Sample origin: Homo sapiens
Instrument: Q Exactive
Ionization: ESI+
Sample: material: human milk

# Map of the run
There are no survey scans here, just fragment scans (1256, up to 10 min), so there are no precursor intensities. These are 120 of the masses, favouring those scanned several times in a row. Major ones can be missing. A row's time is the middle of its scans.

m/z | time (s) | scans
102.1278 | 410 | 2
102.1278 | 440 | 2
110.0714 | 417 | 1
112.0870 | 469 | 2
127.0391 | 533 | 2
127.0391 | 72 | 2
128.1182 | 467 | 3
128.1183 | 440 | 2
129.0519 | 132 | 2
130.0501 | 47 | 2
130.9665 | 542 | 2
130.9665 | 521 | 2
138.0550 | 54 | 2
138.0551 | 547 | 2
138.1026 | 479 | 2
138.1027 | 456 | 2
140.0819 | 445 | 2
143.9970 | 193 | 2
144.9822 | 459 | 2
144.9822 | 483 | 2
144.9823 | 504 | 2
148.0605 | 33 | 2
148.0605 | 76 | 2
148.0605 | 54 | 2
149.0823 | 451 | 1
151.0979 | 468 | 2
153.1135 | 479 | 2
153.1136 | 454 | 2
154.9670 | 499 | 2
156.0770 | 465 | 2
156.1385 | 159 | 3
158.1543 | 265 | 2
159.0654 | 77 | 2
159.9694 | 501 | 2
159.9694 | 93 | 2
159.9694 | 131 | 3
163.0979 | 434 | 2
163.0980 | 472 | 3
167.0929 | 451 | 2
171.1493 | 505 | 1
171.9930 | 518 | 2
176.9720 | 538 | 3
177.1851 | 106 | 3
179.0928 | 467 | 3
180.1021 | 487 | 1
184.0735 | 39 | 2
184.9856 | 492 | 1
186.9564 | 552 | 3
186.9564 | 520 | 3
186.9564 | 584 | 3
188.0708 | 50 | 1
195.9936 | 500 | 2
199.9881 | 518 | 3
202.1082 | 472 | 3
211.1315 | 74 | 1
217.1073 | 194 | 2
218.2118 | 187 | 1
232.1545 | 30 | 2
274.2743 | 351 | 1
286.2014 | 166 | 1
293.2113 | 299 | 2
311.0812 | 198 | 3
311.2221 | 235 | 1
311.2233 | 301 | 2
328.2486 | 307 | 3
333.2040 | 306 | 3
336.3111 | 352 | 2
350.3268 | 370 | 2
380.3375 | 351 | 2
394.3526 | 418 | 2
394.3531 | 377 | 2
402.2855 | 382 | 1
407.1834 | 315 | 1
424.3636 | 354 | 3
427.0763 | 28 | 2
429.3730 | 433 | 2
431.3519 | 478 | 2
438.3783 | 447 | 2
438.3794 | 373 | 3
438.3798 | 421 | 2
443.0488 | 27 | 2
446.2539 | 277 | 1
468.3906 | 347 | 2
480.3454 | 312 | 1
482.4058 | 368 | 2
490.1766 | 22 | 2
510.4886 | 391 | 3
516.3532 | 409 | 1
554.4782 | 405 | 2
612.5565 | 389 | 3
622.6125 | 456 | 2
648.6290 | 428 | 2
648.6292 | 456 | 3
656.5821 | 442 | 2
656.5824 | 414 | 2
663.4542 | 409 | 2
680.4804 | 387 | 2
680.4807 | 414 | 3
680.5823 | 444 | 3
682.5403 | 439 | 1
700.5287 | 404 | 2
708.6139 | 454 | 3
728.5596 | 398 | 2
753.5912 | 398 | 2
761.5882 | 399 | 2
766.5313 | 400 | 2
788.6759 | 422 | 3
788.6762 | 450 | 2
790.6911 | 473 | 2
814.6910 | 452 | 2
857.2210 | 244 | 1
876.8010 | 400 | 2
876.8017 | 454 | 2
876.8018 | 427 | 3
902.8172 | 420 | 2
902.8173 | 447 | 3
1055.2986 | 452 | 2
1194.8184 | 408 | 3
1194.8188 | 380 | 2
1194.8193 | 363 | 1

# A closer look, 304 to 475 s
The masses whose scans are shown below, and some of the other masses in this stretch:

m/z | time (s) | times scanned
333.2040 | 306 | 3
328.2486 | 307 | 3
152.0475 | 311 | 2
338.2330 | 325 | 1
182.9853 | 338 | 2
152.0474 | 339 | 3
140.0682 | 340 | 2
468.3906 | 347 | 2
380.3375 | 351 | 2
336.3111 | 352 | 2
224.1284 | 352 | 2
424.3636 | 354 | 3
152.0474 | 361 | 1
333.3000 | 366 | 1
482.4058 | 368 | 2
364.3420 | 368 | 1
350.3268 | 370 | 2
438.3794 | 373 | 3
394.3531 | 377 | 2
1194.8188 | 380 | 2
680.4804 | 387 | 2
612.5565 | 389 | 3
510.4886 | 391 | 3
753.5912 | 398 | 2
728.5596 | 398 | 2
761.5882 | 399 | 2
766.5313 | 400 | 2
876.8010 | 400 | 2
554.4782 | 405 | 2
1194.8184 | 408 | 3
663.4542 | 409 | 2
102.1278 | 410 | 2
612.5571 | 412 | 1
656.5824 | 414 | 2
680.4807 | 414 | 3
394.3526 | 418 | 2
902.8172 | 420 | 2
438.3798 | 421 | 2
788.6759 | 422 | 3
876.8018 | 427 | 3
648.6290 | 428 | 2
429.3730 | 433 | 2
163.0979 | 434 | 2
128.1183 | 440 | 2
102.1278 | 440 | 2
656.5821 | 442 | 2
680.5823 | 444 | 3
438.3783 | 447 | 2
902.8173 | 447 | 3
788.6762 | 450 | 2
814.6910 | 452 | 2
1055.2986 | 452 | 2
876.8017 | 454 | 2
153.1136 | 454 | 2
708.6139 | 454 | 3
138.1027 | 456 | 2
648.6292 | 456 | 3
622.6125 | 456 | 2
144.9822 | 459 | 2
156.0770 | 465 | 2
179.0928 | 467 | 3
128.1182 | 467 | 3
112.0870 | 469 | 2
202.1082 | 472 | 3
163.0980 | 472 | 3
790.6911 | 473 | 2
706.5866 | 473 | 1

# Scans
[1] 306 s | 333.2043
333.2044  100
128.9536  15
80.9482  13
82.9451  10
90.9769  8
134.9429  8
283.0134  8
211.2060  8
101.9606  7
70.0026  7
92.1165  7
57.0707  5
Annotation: Composition C18H30NaO4+; not identified further. This ion alone may not settle the call.

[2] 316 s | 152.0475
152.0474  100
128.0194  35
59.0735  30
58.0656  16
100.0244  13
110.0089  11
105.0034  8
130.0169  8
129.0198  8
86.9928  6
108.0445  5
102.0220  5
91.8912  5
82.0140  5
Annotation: Composition C6H11KNO+; not identified further. This ion alone may not settle the call.

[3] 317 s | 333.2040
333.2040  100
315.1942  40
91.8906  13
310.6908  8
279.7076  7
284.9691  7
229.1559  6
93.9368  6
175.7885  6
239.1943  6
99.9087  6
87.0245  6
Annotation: Composition C18H30NaO4+; not identified further. This ion alone may not settle the call.

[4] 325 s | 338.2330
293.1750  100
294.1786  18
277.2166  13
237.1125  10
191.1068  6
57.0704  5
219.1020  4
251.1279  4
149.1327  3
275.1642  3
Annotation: Ion formula probably C19H32NO4+. This scan alone may not settle the call.
Fragment ions: 57.0704 C4H9+ | 191.1068 C12H15O2+ | 237.1125 C13H17O4+ | 277.2166 C18H29O2+ (loss of CH3NO2) | 293.1750 C17H25O4+ (loss of C2H7N)

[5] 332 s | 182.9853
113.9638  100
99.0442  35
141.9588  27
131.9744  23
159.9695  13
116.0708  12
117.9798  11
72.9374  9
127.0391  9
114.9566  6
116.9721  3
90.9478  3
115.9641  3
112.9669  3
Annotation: Likely inorganic or metal-containing ion.

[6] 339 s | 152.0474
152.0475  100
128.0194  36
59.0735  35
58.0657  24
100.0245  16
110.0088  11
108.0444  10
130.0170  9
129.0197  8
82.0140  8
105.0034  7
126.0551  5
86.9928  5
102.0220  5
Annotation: Composition C6H11KNO+; not identified further. This ion alone may not settle the call.

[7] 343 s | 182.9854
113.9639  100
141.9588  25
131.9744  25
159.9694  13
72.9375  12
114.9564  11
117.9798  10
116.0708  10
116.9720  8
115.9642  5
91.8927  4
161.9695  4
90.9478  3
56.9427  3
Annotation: Likely inorganic or metal-containing ion.

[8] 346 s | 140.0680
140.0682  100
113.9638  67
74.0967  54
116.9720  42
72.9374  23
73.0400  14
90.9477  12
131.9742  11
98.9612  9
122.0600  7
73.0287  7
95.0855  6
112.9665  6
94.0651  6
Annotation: Fragments with one fitting formula: 73.0400 C2H5N2O+, 73.0287 C3H5O2+. No confident formula. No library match.

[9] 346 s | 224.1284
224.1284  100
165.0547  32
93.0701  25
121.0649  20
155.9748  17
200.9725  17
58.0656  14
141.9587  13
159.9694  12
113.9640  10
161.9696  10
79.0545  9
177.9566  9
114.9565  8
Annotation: Ion formula probably C12H18NO3+.

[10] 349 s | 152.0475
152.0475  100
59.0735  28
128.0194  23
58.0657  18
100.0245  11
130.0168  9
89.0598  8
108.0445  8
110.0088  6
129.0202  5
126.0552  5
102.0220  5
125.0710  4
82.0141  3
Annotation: Composition C6H11KNO+; not identified further. This ion alone may not settle the call.

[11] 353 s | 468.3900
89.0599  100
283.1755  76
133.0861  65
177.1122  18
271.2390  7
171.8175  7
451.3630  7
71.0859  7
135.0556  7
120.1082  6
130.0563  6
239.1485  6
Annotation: Ion C24H54NO7+, likely [M+NH4]+ of C24H50O7; structure open. Likely class: Organooxygen compounds.
Possible structures for C24H50O7 [M+NH4]+ (probability): Hexaethylene glycol monododecyl ether, CCCCCCCCCCCCOCCOCCOCCOCCOCCOCCO (0.15) | CCCCCCCCCCC(C)OCCOCCOCCOCCOCCOCCO (in silico) (0.05) | CCCCCCCC(CCCC)OCCOCCOCCOCCOCCOCCO (0.04) | other (0.76)
Fragment ions: 71.0859 C5H11+ | 239.1485 C10H23O6+ | 283.1755 C12H27O7+ | 451.3630 C24H51O7+ (loss of NH3)

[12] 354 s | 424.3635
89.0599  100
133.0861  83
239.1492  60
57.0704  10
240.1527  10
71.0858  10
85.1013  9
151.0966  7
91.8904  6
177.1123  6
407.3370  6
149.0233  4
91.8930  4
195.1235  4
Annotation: Likely Laureth-5, CCCCCCCCCCCCOCCOCCOCCOCCOCCO or a close isomer (C22H46O6, [M+NH4]+). Likely class: Organooxygen compounds.
Possible structures for C22H46O6 [M+NH4]+ (probability): Laureth-5, CCCCCCCCCCCCOCCOCCOCCOCCOCCO (0.48) | CCCCCCCCCCC(C)OCCOCCOCCOCCOCCO (0.17) | CCCCCCCCCC(CC)OCCOCCOCCOCCOCCO (0.09) | CCCCCCCC(CCCC)OCCOCCOCCOCCOCCO (0.04) | other (0.22)
Fragment ions: 57.0704 C4H9+ | 71.0858 C5H11+ | 85.1013 C6H13+ | 151.0966 C6H15O4+ | 239.1492 C10H23O6+ | 407.3370 C22H47O6+ (loss of NH3)

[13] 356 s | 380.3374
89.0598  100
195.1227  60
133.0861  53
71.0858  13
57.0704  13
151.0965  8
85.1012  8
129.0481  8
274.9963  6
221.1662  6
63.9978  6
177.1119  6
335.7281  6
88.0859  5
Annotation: Likely 3,6,9,12-Tetraoxatetracosan-1-ol, CCCCCCCCCCCCOCCOCCOCCOCCO or a close isomer (C20H42O5, [M+NH4]+). Likely class: Organooxygen compounds.
Fragment ions: 57.0704 C4H9+ | 71.0858 C5H11+ | 85.1012 C6H13+ | 151.0965 C6H15O4+ | 195.1227 C8H19O5+

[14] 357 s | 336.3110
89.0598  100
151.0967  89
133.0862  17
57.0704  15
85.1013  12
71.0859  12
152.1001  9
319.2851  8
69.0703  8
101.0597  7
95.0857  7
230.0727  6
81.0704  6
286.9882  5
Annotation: Likely Triethylene Glycol Monododecyl Ether, CCCCCCCCCCCCOCCOCCOCCO or a close isomer (C18H38O4, [M+NH4]+). Likely class: Organooxygen compounds.
Fragment ions: 57.0704 C4H9+ | 69.0703 C5H9+ | 71.0859 C5H11+ | 81.0704 C6H9+ | 85.1013 C6H13+ | 95.0857 C7H11+ | 101.0597 C5H9O2+ | 151.0967 C6H15O4+ | 319.2851 C18H39O4+ (loss of NH3)

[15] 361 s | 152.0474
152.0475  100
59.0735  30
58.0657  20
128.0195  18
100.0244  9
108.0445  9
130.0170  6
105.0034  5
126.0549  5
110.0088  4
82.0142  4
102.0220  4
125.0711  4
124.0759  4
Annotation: Composition C6H11KNO+; not identified further. This ion alone may not settle the call.

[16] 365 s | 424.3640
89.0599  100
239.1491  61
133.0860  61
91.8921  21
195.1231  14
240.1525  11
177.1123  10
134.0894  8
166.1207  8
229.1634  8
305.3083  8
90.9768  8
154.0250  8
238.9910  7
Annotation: Likely Laureth-5, CCCCCCCCCCCCOCCOCCOCCOCCOCCO or a close isomer (C22H46O6, [M+NH4]+). Likely class: Organooxygen compounds.
Possible structures for C22H46O6 [M+NH4]+ (probability): Laureth-5, CCCCCCCCCCCCOCCOCCOCCOCCOCCO (0.47) | CCCCCCCCCCC(C)OCCOCCOCCOCCOCCO (0.17) | CCCCCCCCCC(CC)OCCOCCOCCOCCOCCO (0.09) | CCCCCCCC(CCCC)OCCOCCOCCOCCOCCO (0.04) | other (0.23)
Fragment ions: 195.1231 C8H19O5+ | 239.1491 C10H23O6+

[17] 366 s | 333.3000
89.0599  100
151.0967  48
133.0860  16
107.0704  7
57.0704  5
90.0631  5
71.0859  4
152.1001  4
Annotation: Tentatively 2-[2-(2-tridecoxyethoxy)ethoxy]ethanol, CCCCCCCCCCCCCOCCOCCOCCO or a related isomer (C19H40O4, [M+H]+). Likely class: Organooxygen compounds.
Fragment ions: 57.0704 C4H9+ | 71.0859 C5H11+ | 107.0704 C4H11O3+ | 151.0967 C6H15O4+

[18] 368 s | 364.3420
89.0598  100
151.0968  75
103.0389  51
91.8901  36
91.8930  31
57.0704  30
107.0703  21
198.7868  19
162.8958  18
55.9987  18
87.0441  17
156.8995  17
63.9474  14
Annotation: Tentatively 2-[2-(2-tetradecoxyethoxy)ethoxy]ethanol, CCCCCCCCCCCCCCOCCOCCOCCO or a related isomer (C20H42O4, [M+NH4]+). Likely class: Organooxygen compounds. This scan alone may not settle the call.
Fragment ions: 57.0704 C4H9+ | 87.0441 C4H7O2+ | 103.0389 C4H7O3+ | 107.0703 C4H11O3+ | 151.0968 C6H15O4+

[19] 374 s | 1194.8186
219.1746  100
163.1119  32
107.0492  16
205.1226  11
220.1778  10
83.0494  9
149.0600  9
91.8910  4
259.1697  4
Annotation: Likely Antioxidant 1010, CC(C)(C)c1cc(CCC(=O)OCC(COC(=O)CCc2cc(C(C)(C)C)c(O)c(C(C)(C)C)c2)(COC(=O)CCc2cc(C(C)(C)C)c(O)c(C(C)(C)C)c2)COC(=O)CCc2cc(C(C)(C)C)c(O)c(C(C)(C)C)c2)cc(C(C)(C)C)c1O (C73H108O12, [M+NH4]+).
Possible structures for C73H108O12 [M+NH4]+ (probability): Antioxidant 1010, CC(C)(C)c1cc(CCC(=O)OCC(COC(=O)CCc2cc(C(C)(C)C)c(O)c(C(C)(C)C)c2)(COC(=O)CCc2cc(C(C)(C)C)c(O)c(C(C)(C)C)c2)COC(=O)CCc2cc(C(C)(C)C)c(O)c(C(C)(C)C)c2)cc(C(C)(C)C)c1O (0.71) | other (0.29)
Fragment ions: 83.0494 C5H7O+ | 107.0492 C7H7O+ hydroxybenzyl | 149.0600 C9H9O2+ | 163.1119 C11H15O+ | 205.1226 C13H17O2+ | 219.1746 C15H23O+ (piece *Cc1cc(C(C)(C)C)c(O)c(C(C)(C)C)c1)

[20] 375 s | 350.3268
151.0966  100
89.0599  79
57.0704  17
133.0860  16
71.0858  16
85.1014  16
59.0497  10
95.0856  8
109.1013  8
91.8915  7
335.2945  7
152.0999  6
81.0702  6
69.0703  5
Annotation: Appears at about the same time as scan 17, and the two masses fit one molecule, C19H40O4, as [M+H]+ there and [M+NH4]+ here. Tentatively 2-[2-(2-tridecoxyethoxy)ethoxy]ethanol, CCCCCCCCCCCCCOCCOCCOCCO or a related isomer (C19H40O4, [M+NH4]+). Likely class: Organooxygen compounds.
Fragment ions: 57.0704 C4H9+ | 59.0497 C3H7O+ | 69.0703 C5H9+ | 71.0858 C5H11+ | 81.0702 C6H9+ | 85.1014 C6H13+ | 95.0856 C7H11+ | 109.1013 C8H13+ | 151.0966 C6H15O4+

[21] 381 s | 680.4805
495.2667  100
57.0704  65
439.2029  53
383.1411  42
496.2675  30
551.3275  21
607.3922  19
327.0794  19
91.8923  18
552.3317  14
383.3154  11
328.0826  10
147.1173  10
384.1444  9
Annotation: Ion C42H67NO4P+, likely [M+NH4]+ of C42H63O4P; structure open. Likely class: Organic phosphoric acids and derivatives.
Fragment ions: 57.0704 C4H9+ | 147.1173 C11H15+ | 327.0794 C18H16O4P+ | 383.1411 C22H24O4P+ | 439.2029 C26H32O4P+ | 495.2667 C30H40O4P+ | 551.3275 C34H48O4P+ | 607.3922 C38H56O4P+ (loss of C4H11N)

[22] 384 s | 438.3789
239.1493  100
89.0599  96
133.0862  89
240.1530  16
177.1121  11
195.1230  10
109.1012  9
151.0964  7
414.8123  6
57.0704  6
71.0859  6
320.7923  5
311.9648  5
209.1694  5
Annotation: Ion C23H52NO6+, likely [M+NH4]+ of C23H48O6; structure open. Likely class: Organooxygen compounds.
Possible structures for C23H48O6 [M+NH4]+ (probability): 2-[2-[2-[2-(2-tridecoxyethoxy)ethoxy]ethoxy]ethoxy]ethanol, CCCCCCCCCCCCCOCCOCCOCCOCCOCCO (0.13) | CCCCCCCCCCCC(C)OCCOCCOCCOCCOCCO (in silico) (0.08) | CCCCCCCC(CCCCC)OCCOCCOCCOCCOCCO (0.03) | other (0.76)
Fragment ions: 57.0704 C4H9+ | 71.0859 C5H11+ | 109.1012 C8H13+ | 151.0964 C6H15O4+ | 195.1230 C8H19O5+ | 239.1493 C10H23O6+

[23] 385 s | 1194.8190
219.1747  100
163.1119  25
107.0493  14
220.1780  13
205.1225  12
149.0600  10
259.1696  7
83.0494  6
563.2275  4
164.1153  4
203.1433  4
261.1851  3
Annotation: Likely Antioxidant 1010, CC(C)(C)c1cc(CCC(=O)OCC(COC(=O)CCc2cc(C(C)(C)C)c(O)c(C(C)(C)C)c2)(COC(=O)CCc2cc(C(C)(C)C)c(O)c(C(C)(C)C)c2)COC(=O)CCc2cc(C(C)(C)C)c(O)c(C(C)(C)C)c2)cc(C(C)(C)C)c1O (C73H108O12, [M+NH4]+).
Possible structures for C73H108O12 [M+NH4]+ (probability): Antioxidant 1010, CC(C)(C)c1cc(CCC(=O)OCC(COC(=O)CCc2cc(C(C)(C)C)c(O)c(C(C)(C)C)c2)(COC(=O)CCc2cc(C(C)(C)C)c(O)c(C(C)(C)C)c2)COC(=O)CCc2cc(C(C)(C)C)c(O)c(C(C)(C)C)c2)cc(C(C)(C)C)c1O (0.72) | other (0.28)
Fragment ions: 83.0494 C5H7O+ | 107.0493 C7H7O+ hydroxybenzyl | 149.0600 C9H9O2+ | 163.1119 C11H15O+ | 205.1225 C13H17O2+ | 219.1747 C15H23O+ (piece *Cc1cc(C(C)(C)C)c(O)c(C(C)(C)C)c1) | 259.1696 C17H23O2+

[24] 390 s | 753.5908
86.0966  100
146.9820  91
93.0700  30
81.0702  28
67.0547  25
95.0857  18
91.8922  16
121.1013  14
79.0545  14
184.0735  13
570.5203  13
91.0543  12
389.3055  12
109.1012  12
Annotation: A weak lead: SM 36:1;O2, C41H83N2O6P, [M+Na]+.
Fragment ions: 67.0547 C5H7+ | 79.0545 C6H7+ | 81.0702 C6H9+ | 86.0966 C5H12N+ | 91.0543 C7H7+ | 93.0700 C7H9+ | 95.0857 C7H11+ | 109.1012 C8H13+ | 121.1013 C9H13+ | 146.9820 C2H5NaO4P+

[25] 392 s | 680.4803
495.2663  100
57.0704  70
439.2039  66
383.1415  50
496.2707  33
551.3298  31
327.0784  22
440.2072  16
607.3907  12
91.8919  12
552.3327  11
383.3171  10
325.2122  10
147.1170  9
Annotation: Ion C42H67NO4P+, likely [M+NH4]+ of C42H63O4P; structure open. Likely class: Organic phosphoric acids and derivatives.
Fragment ions: 57.0704 C4H9+ | 147.1170 C11H15+ | 327.0784 C18H16O4P+ | 383.1415 C22H24O4P+ | 439.2039 C26H32O4P+ | 495.2663 C30H40O4P+ | 551.3298 C34H48O4P+ | 607.3907 C38H56O4P+ (loss of C4H11N)

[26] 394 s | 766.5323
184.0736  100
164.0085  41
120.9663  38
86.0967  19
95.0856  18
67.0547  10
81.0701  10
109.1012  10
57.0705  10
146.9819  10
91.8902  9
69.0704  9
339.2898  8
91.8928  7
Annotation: Fragments with one fitting formula: 109.1012 C8H13+, 95.0856 C7H11+, 86.0967 C5H12N+, 81.0701 C6H9+, 69.0704 C5H9+, 67.0547 C5H7+, 57.0705 C4H9+. No confident formula. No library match.

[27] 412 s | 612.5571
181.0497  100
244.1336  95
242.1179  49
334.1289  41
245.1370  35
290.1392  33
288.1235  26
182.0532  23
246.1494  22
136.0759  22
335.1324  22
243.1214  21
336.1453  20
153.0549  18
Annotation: Composition C37H74NO5+; not identified further.

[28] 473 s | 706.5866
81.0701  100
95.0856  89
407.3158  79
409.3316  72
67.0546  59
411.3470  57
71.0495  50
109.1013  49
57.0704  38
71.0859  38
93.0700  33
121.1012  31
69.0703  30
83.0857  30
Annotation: Fragments with one fitting formula: 121.1012 C9H13+, 109.1013 C8H13+, 95.0856 C7H11+, 93.0700 C7H9+, 83.0857 C6H11+, 81.0701 C6H9+, 71.0859 C5H11+, 71.0495 C4H7O+, 69.0703 C5H9+, 67.0546 C5H7+, 57.0704 C4H9+. Candidate ion formulas, none certain: C38H81N3O6P+, score 0.13. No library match.

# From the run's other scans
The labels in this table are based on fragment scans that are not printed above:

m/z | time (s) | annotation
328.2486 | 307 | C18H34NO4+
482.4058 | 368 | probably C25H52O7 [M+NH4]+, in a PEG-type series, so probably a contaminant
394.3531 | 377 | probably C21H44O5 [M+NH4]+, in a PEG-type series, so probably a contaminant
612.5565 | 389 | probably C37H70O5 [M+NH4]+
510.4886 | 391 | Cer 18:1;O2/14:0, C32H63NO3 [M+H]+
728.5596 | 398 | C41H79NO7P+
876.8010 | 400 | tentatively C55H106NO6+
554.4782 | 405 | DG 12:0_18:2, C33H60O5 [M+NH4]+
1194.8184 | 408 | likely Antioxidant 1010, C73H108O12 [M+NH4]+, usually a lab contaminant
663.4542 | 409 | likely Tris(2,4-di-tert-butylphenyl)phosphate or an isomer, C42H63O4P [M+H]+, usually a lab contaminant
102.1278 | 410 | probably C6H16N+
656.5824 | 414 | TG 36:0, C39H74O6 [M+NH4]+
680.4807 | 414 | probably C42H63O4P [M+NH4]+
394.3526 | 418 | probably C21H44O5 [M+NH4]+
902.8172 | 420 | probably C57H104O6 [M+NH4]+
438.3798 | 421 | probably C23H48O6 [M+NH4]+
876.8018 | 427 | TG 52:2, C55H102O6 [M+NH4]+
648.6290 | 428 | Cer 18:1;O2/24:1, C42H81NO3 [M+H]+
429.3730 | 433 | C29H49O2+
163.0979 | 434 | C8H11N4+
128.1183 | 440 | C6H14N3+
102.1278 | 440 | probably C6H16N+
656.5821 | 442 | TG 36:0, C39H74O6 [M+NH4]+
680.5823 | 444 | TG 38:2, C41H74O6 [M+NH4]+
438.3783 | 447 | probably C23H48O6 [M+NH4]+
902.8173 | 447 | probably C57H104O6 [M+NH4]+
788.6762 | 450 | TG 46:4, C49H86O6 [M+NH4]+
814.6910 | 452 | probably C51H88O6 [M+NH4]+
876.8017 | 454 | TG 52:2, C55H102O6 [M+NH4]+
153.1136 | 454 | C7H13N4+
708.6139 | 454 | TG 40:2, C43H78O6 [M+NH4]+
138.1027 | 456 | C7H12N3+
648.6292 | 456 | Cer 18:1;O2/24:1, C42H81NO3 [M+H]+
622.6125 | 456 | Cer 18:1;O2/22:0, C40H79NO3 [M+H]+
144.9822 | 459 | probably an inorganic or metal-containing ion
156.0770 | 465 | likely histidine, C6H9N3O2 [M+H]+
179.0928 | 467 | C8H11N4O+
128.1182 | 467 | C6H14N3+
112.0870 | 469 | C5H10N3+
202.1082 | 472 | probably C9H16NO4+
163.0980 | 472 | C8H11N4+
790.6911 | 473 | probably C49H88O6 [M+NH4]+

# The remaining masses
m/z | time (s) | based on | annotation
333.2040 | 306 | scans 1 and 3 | probably C18H30NaO4+
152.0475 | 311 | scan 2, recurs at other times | probably C6H11KNO+ (perhaps background, or a peak's tail)
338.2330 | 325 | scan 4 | tentatively C19H32NO4+
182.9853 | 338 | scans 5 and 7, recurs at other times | probably an inorganic or metal-containing ion (perhaps background, or a peak's tail)
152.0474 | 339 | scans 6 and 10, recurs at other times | probably C6H11KNO+ (perhaps background, or a peak's tail)
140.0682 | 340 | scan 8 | unknown
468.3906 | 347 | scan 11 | probably C24H50O7 [M+NH4]+, in a PEG-type series, so probably a contaminant
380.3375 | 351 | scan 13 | likely 3,6,9,12-Tetraoxatetracosan-1-ol or an isomer, C20H42O5 [M+NH4]+, usually a lab contaminant
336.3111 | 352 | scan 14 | likely Triethylene Glycol Monododecyl Ether or an isomer, C18H38O4 [M+NH4]+, usually a lab contaminant
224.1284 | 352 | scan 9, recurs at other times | tentatively C12H18NO3+ (perhaps background, or a peak's tail)
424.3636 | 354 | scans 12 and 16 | likely Laureth-5 or an isomer, C22H46O6 [M+NH4]+, usually a lab contaminant
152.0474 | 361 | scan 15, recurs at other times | probably C6H11KNO+ (perhaps background, or a peak's tail)
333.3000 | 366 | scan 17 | tentatively 2-[2-(2-tridecoxyethoxy)ethoxy]ethanol or an isomer, C19H40O4 [M+H]+, usually a lab contaminant
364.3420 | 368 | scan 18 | tentatively 2-[2-(2-tetradecoxyethoxy)ethoxy]ethanol or an isomer, C20H42O4 [M+NH4]+, usually a lab contaminant
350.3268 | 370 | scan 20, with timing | probably [M+NH4]+ of the molecule that gives 333.3000 (tentatively 2-[2-(2-tridecoxyethoxy)ethoxy]ethanol or an isomer), usually a lab contaminant
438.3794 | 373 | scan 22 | probably C23H48O6 [M+NH4]+, in a PEG-type series, so probably a contaminant
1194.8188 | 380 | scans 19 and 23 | likely Antioxidant 1010, C73H108O12 [M+NH4]+, usually a lab contaminant
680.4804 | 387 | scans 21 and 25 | probably C42H63O4P [M+NH4]+
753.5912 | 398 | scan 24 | tentatively SM 36:1;O2, C41H83N2O6P [M+Na]+
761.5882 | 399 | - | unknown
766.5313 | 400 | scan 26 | unknown
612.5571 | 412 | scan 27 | probably C37H74NO5+
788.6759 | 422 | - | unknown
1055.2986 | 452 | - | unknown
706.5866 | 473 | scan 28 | unknown

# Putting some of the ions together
- At 366 s, 2 masses probably come from one molecule, tentatively 2-[2-(2-tridecoxyethoxy)ethoxy]ethanol or an isomer (C19H40O4), usually a lab contaminant: 333.3000 [M+H]+ and 350.3268 [M+NH4]+.